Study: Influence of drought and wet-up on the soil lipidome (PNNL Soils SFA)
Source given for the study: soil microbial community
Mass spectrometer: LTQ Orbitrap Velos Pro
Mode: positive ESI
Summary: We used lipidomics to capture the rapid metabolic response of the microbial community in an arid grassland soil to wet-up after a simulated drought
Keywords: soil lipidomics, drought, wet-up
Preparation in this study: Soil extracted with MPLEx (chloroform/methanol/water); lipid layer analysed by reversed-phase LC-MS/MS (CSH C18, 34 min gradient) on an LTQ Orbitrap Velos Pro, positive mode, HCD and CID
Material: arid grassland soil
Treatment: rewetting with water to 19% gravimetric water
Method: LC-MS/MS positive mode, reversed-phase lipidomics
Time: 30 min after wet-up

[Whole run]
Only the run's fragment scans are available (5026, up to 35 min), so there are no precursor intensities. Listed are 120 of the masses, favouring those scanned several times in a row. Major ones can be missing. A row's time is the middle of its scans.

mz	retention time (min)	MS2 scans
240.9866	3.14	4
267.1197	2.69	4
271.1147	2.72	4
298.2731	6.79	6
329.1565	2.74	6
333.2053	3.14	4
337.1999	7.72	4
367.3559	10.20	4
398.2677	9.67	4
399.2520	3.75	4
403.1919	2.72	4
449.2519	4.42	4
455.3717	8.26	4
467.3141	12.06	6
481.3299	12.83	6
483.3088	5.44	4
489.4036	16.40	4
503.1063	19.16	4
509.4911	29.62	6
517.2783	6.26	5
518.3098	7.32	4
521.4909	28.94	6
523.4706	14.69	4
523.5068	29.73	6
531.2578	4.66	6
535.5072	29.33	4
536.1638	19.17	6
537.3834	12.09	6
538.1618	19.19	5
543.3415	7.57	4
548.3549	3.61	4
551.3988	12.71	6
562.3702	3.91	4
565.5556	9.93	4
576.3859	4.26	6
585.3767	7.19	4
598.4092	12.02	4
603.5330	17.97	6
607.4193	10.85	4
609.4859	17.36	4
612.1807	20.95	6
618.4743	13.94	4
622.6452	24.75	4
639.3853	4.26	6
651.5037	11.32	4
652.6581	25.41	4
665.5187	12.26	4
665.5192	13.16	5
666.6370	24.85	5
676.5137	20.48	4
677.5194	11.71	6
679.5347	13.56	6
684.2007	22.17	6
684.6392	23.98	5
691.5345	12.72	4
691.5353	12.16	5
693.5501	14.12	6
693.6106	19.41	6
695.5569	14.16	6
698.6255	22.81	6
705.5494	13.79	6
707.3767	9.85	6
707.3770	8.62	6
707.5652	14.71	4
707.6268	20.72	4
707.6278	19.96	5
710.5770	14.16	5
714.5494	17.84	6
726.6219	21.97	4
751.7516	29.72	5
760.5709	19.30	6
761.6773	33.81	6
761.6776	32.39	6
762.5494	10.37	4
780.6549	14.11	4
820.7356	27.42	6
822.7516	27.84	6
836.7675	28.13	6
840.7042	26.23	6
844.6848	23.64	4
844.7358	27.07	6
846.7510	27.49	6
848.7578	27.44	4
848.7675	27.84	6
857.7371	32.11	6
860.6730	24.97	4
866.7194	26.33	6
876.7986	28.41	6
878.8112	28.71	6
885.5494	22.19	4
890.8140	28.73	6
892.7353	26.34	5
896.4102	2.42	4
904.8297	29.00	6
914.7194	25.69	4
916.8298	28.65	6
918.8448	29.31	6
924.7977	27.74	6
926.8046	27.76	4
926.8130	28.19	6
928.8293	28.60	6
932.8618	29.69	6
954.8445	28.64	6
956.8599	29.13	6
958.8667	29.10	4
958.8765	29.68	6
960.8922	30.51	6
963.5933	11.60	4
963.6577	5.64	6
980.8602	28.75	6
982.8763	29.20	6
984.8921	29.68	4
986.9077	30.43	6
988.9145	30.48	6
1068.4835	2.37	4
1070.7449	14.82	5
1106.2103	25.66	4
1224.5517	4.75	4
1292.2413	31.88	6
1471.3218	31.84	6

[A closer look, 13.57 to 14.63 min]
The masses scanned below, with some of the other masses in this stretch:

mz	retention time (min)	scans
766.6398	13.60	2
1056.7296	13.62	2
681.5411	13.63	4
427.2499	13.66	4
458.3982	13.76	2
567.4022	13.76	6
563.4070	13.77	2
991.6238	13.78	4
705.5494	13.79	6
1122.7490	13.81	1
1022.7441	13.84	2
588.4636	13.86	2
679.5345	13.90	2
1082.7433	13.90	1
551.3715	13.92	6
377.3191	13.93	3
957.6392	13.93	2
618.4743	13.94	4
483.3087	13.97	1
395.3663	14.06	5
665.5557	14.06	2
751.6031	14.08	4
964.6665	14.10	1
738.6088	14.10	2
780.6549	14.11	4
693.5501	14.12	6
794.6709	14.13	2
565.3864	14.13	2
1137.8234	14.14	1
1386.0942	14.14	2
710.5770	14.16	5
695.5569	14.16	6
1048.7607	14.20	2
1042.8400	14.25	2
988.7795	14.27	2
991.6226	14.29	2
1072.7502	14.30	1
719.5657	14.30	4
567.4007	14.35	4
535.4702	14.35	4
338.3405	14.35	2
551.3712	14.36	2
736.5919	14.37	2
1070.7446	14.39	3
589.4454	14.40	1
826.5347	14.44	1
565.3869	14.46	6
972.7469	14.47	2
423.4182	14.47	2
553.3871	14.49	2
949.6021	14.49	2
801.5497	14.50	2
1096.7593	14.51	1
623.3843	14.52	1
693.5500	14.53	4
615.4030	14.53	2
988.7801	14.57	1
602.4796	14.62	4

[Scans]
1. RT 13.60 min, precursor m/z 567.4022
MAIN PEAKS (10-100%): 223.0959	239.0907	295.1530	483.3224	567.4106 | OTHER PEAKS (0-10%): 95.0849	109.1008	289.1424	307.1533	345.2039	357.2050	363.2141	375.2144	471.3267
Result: Tentatively Furoadhyperforin B, CCC(C)C(=O)C12C(=O)C3=C(OC(C(C)(C)O)C3)C(CC=C(C)C)(CC(CC=C(C)C)C1(C)CCC=C(C)C)C2=O or a related isomer (C36H54O5, [M+H]+). Class: Prenol lipids.
Annotated peaks:
95.0849 C7H11+
109.1008 C8H13+
223.0959 C12H15O4+
239.0907 C12H15O5+
289.1424 C17H21O4+
295.1530 C16H23O5+
307.1533 C17H23O5+
345.2039 C21H29O4+
357.2050 C22H29O4+
363.2141 C21H31O5+
375.2144 C22H31O5+
471.3267 C33H43O2+
483.3224 C34H43O2+

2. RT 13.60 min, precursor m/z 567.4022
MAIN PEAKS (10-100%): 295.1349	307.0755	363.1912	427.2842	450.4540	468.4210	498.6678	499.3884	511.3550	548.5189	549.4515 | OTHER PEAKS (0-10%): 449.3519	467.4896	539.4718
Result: The ion is C36H55O5+. A better scan would help confirm this. Some main peaks are unassigned, so the spectrum may be mixed.

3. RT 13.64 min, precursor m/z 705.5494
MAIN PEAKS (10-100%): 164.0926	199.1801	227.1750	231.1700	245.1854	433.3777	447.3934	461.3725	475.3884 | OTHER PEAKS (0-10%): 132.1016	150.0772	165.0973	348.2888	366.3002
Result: Small ions: 164.0926 C7H10N5+, 132.1016 C6H14NO2+.

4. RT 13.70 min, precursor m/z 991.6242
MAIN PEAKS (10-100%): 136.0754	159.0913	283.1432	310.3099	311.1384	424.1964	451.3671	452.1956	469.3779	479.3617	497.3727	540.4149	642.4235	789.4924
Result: Small ions: 159.0913 C10H11N2+, 136.0754 C8H10NO+.

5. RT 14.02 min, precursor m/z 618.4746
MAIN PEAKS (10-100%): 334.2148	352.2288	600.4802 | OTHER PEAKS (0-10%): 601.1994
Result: The ion is C34H68NO6S+. A better scan would help confirm this. Some main peaks are unassigned, so the spectrum may be mixed.

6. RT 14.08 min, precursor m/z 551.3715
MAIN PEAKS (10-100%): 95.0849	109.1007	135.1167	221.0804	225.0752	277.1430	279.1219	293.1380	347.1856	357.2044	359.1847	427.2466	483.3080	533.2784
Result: Best ion formula, uncertain: C35H51O5+. Class: Prenol lipids.
Annotated peaks:
95.0849 C7H11+
109.1007 C8H13+
135.1167 C10H15+
221.0804 C12H13O4+
225.0752 C11H13O5+
277.1430 C16H21O4+
279.1219 C15H19O5+
293.1380 C16H21O5+
347.1856 C20H27O5+
357.2044 C22H29O4+
359.1847 C21H27O5+
427.2466 C26H35O5+
483.3080 C30H43O5+ loss of C5H8
Chance of each structure for C35H50O5 [M+H]+:
CC(C)=CCCC1(C)C(CC=C(C)C)CC2(CC=C(C)C)C(=O)C1(C(=O)C(C)C)C(=O)C1=C2OC(C)(C)C2OC12 (in silico) 0.06
CC(C)=CCCC(C)=CCC12CC3C(C4OC4(C)C)C(CC=C(C)C)(C1=O)C(=O)C(C(=O)C(C)C)(C2=O)C3(C)C 0.04
none of these 0.90

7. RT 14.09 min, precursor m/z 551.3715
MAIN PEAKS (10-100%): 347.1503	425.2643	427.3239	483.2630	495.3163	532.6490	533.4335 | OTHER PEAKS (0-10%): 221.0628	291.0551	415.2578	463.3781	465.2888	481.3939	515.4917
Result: Best ion formula, uncertain: C35H51O5+. A better scan would help confirm this. Some main peaks are unassigned, so the spectrum may be mixed.

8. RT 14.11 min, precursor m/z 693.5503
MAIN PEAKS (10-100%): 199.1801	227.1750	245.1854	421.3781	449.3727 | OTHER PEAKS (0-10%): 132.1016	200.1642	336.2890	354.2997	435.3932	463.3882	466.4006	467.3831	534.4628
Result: Formula candidates: C37H78N2O7P+ 0.25. Small ions: 132.1016 C6H14NO2+.

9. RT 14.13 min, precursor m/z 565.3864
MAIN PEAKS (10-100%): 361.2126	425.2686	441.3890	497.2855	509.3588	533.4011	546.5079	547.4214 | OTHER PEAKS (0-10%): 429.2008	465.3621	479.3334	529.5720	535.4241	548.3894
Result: The ion is C36H53O5+. A better scan would help confirm this. Some main peaks are unassigned, so the spectrum may be mixed.

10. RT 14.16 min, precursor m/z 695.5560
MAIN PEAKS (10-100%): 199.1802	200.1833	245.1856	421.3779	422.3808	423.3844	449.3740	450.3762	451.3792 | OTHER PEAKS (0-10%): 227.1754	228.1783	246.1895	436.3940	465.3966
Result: Likely inorganic or metal-containing ion. A better scan would help confirm this.

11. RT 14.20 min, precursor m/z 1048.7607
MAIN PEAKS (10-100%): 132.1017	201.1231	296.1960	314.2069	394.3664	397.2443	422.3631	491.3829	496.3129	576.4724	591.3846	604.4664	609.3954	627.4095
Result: Small ions: 132.1017 C6H14NO2+.

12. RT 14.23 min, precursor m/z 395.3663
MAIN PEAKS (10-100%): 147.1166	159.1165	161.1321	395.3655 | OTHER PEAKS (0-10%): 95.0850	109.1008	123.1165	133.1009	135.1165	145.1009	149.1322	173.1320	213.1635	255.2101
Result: Best ion formula, uncertain: C29H47+. Class: Steroids and steroid derivatives.
Annotated peaks:
95.0850 C7H11+
109.1008 C8H13+
123.1165 C9H15+
133.1009 C10H13+
135.1165 C10H15+
145.1009 C11H13+
147.1166 C11H15+
149.1322 C11H17+
159.1165 C12H15+
161.1321 C12H17+
173.1320 C13H17+
213.1635 C16H21+
255.2101 C19H27+
395.3655 C29H47+ (precursor)
Chance of each structure:
Ikshusterol, CCC(CCC(C)C1CCC2C3C(O)C=C4CC(O)CCC4(C)C3CCC12C)C(C)C as [M+H-2H2O]+ 0.19
Stigmast-4-ene-3,6-diol, CCC(CCC(C)C1CCC2C3CC(O)C4=CC(O)CCC4(C)C3CCC12C)C(C)C as [M+H-2H2O]+ 0.04
CCC(CCC(C)C1CCC2C3C=CC4=CC=CCC4(C)C3CCC12C)C(C)C as [M+H]+ 0.04
none of these 0.73

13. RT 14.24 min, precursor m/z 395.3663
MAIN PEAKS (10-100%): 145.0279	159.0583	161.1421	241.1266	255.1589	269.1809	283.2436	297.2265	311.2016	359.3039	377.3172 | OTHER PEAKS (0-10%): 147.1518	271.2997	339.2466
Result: Best ion formula, uncertain: C29H47+. A better scan would help confirm this. Some main peaks are unassigned, so the spectrum may be mixed.

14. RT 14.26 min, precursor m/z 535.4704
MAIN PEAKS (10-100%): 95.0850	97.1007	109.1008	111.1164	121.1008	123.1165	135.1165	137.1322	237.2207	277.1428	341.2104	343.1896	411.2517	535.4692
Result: Small ions: 137.1322 C10H17+, 135.1165 C10H15+, 123.1165 C9H15+, 121.1008 C9H13+, 111.1164 C8H15+, 109.1008 C8H13+, 97.1007 C7H13+, 95.0850 C7H11+.

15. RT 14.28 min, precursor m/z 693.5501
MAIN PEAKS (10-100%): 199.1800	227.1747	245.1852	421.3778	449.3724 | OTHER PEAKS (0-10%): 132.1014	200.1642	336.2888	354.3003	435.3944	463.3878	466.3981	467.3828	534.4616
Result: Formula candidates: C37H78N2O7P+ 0.17.

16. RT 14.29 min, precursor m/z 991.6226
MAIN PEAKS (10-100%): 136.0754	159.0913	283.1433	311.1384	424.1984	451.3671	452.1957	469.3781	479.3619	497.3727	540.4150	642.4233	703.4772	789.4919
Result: Small ions: 159.0913 C10H11N2+, 136.0754 C8H10NO+.

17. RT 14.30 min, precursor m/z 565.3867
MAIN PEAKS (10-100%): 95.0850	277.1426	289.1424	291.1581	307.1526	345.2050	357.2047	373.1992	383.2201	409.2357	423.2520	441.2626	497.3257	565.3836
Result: C36H53O5+; most likely C36H52O5 as [M+H]+. No structure assigned. Class: Prenol lipids.
Annotated peaks:
95.0850 C7H11+
277.1426 C16H21O4+
289.1424 C17H21O4+
291.1581 C17H23O4+
307.1526 C17H23O5+
345.2050 C21H29O4+
357.2047 C22H29O4+
373.1992 C22H29O5+
383.2201 C24H31O4+
409.2357 C26H33O4+
423.2520 C27H35O4+
441.2626 C27H37O5+
497.3257 C31H45O5+ loss of C5H8
565.3836 C36H53O5+ (precursor)

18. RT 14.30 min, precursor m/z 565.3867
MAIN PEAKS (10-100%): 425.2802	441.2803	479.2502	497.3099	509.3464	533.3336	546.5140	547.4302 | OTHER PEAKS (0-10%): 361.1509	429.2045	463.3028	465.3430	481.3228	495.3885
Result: The ion is C36H53O5+. A better scan would help confirm this. Some main peaks are unassigned, so the spectrum may be mixed.

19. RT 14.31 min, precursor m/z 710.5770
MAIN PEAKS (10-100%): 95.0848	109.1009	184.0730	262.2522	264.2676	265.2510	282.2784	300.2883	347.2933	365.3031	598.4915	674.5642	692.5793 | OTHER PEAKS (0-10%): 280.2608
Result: Small ions: 109.1009 C8H13+, 95.0848 C7H11+.

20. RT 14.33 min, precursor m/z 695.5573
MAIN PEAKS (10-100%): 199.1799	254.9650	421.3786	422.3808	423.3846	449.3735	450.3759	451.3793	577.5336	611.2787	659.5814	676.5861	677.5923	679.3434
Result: Likely inorganic or metal-containing ion. A better scan would help confirm this.

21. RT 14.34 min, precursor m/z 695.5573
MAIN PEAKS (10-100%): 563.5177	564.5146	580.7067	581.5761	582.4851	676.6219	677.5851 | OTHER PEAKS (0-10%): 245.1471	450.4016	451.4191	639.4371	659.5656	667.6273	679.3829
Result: Likely inorganic or metal-containing ion. A better scan would help confirm this.

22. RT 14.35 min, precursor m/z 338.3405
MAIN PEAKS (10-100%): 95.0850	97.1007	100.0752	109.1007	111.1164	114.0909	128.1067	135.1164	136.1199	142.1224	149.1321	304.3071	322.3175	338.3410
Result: The ion is C22H44NO+.
Annotated peaks:
95.0850 C7H11+
97.1007 C7H13+
100.0752 C5H10NO+
109.1007 C8H13+
111.1164 C8H15+
114.0909 C6H12NO+
128.1067 C7H14NO+
135.1164 C10H15+
142.1224 C8H16NO+
149.1321 C11H17+
338.3410 C22H44NO+ (precursor)

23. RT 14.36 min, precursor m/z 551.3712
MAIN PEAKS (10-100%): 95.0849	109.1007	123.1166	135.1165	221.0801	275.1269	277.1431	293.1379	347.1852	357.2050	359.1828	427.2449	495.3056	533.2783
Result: Best ion formula, uncertain: C35H51O5+. Class: Prenol lipids.
Annotated peaks:
95.0849 C7H11+
109.1007 C8H13+
123.1166 C9H15+
135.1165 C10H15+
221.0801 C12H13O4+
275.1269 C16H19O4+
277.1431 C16H21O4+
293.1379 C16H21O5+
347.1852 C20H27O5+
357.2050 C22H29O4+
359.1828 C21H27O5+
427.2449 C26H35O5+
Chance of each structure for C35H50O5 [M+H]+:
CC(C)=CCCC1(C)C(CC=C(C)C)CC2(CC=C(C)C)C(=O)C1(C(=O)C(C)C)C(=O)C1=C2OC(C)(C)C2OC12 (in silico) 0.06
CC(C)=CCCC(C)=CCC12CC3C(C4OC4(C)C)C(CC=C(C)C)(C1=O)C(=O)C(C(=O)C(C)C)(C2=O)C3(C)C 0.04
none of these 0.90

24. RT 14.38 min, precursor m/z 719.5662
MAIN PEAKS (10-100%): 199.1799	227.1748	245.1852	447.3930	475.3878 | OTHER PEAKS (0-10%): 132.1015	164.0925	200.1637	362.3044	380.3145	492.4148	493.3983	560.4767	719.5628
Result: Formula candidates: C39H80N2O7P+ 0.43. Small ions: 132.1015 C6H14NO2+.

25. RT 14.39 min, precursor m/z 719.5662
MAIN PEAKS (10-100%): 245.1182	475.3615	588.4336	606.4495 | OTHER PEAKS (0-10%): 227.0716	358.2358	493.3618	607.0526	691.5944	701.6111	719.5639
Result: Formula candidates: C39H80N2O7P+ 0.47.

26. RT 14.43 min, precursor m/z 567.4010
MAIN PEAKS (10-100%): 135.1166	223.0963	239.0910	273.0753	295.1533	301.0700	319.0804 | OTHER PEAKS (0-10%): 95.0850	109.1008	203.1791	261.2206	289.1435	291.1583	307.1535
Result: Small ions: 135.1166 C10H15+, 109.1008 C8H13+, 95.0850 C7H11+.

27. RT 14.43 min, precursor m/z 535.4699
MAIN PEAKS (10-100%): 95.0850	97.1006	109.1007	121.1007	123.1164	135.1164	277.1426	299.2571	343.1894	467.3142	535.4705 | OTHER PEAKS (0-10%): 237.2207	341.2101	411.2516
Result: Small ions: 135.1164 C10H15+, 123.1164 C9H15+, 121.1007 C9H13+, 109.1007 C8H13+, 97.1006 C7H13+, 95.0850 C7H11+.

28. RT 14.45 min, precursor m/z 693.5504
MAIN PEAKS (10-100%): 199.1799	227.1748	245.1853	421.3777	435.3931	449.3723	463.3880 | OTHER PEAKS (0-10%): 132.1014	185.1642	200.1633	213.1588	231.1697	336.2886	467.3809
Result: Formula candidates: C37H78N2O7P+ 0.15.

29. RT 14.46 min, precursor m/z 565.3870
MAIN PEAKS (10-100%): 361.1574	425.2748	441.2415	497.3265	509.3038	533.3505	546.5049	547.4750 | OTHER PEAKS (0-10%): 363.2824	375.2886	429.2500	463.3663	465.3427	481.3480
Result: Best ion formula, uncertain: C36H53O5+. A better scan would help confirm this. Some main peaks are unassigned, so the spectrum may be mixed.

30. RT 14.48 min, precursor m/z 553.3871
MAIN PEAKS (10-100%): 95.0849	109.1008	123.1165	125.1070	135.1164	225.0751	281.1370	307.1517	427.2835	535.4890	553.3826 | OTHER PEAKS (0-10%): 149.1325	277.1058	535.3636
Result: Formula candidates: C35H53O5+ 0.71. If right, neutral C35H52O5, [M+H]+. If C35H53O5+: peaks explained: 427.2835 C27H39O4+, 307.1517 C17H23O5+, 281.1370 C15H21O5+, 277.1058 C15H17O5+, 225.0751 C11H13O5+, 149.1325 C11H17+, 135.1164 C10H15+, 123.1165 C9H15+, 109.1008 C8H13+, 95.0849 C7H11+.

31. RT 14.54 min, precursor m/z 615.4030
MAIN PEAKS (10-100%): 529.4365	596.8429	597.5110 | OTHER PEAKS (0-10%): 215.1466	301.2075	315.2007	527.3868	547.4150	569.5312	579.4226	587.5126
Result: Best ion formula, uncertain: C40H55O5+. A better scan would help confirm this. Some main peaks are unassigned, so the spectrum may be mixed.

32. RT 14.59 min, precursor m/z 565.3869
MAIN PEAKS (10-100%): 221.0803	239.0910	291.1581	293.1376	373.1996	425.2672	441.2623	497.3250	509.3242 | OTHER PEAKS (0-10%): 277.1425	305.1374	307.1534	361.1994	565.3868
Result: C36H53O5+; most likely C36H52O5 as [M+H]+. No structure assigned.
Annotated peaks:
221.0803 C12H13O4+
239.0910 C12H15O5+
277.1425 C16H21O4+
291.1581 C17H23O4+
293.1376 C16H21O5+
305.1374 C17H21O5+
307.1534 C17H23O5+
361.1994 C21H29O5+
373.1996 C22H29O5+
425.2672 C27H37O4+
441.2623 C27H37O5+
497.3250 C31H45O5+ loss of C5H8
509.3242 C32H45O5+ loss of C4H8
565.3868 C36H53O5+ (precursor)
Chance of each structure for C36H52O5 [M+H]+:
CCC(C)C(=O)C12C(=O)C3=C(OC(C)(C)C4OC34)C(CC=C(C)C)(CC(CC=C(C)C)C1(C)CCC=C(C)C)C2=O (in silico) 0.14
none of these 0.86

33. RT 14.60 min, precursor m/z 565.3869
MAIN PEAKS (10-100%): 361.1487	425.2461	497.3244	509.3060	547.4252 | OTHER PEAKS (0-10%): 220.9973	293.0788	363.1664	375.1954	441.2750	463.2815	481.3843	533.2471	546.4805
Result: Best ion formula, uncertain: C36H53O5+. A better scan would help confirm this. Some main peaks are unassigned, so the spectrum may be mixed.

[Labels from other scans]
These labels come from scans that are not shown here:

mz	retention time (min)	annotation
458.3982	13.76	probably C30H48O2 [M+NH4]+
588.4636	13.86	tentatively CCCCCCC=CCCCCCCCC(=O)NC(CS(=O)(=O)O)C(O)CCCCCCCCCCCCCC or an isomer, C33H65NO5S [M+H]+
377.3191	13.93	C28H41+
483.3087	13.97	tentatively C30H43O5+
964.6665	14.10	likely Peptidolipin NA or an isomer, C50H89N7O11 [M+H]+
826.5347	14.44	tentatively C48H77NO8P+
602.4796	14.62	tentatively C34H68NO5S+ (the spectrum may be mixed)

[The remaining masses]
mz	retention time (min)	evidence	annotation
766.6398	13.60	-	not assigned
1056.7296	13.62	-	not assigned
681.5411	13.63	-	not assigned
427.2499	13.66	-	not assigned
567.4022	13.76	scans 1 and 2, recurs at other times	tentatively Furoadhyperforin B or an isomer, C36H54O5 [M+H]+ (perhaps background, or a peak's tail)
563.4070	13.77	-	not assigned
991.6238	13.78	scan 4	not assigned
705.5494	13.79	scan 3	not assigned
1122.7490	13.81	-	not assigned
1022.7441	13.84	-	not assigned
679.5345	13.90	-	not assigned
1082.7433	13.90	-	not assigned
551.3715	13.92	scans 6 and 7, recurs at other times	tentatively C35H51O5+ (perhaps background, or a peak's tail)
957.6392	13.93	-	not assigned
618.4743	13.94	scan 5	probably C34H68NO6S+ (the spectrum may be mixed)
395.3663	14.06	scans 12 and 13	tentatively C29H47+
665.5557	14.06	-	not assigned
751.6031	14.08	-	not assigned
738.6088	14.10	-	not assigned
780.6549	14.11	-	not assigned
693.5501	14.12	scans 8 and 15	not assigned
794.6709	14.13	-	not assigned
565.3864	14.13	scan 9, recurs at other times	probably C36H53O5+ (the spectrum may be mixed) (perhaps background, or a peak's tail)
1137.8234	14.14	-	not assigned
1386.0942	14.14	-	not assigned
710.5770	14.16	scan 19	not assigned
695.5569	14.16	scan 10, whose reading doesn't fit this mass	not assigned
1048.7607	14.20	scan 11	not assigned
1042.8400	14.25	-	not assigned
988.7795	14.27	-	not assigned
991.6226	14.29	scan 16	not assigned
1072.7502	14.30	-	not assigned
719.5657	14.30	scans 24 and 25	not assigned
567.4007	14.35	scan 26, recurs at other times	not assigned (perhaps background, or a peak's tail)
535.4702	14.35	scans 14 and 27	not assigned
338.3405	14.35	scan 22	C22H44NO+
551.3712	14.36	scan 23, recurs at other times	tentatively C35H51O5+ (perhaps background, or a peak's tail)
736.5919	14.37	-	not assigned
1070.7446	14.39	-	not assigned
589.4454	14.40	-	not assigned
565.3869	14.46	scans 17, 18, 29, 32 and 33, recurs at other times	probably C36H52O5 [M+H]+ (perhaps background, or a peak's tail)
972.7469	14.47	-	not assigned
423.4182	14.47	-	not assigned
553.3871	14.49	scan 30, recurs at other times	not assigned (perhaps background, or a peak's tail)
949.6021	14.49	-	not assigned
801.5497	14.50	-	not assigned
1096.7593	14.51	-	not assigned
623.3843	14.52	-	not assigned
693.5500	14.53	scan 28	not assigned
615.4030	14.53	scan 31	tentatively C40H55O5+ (the spectrum may be mixed)
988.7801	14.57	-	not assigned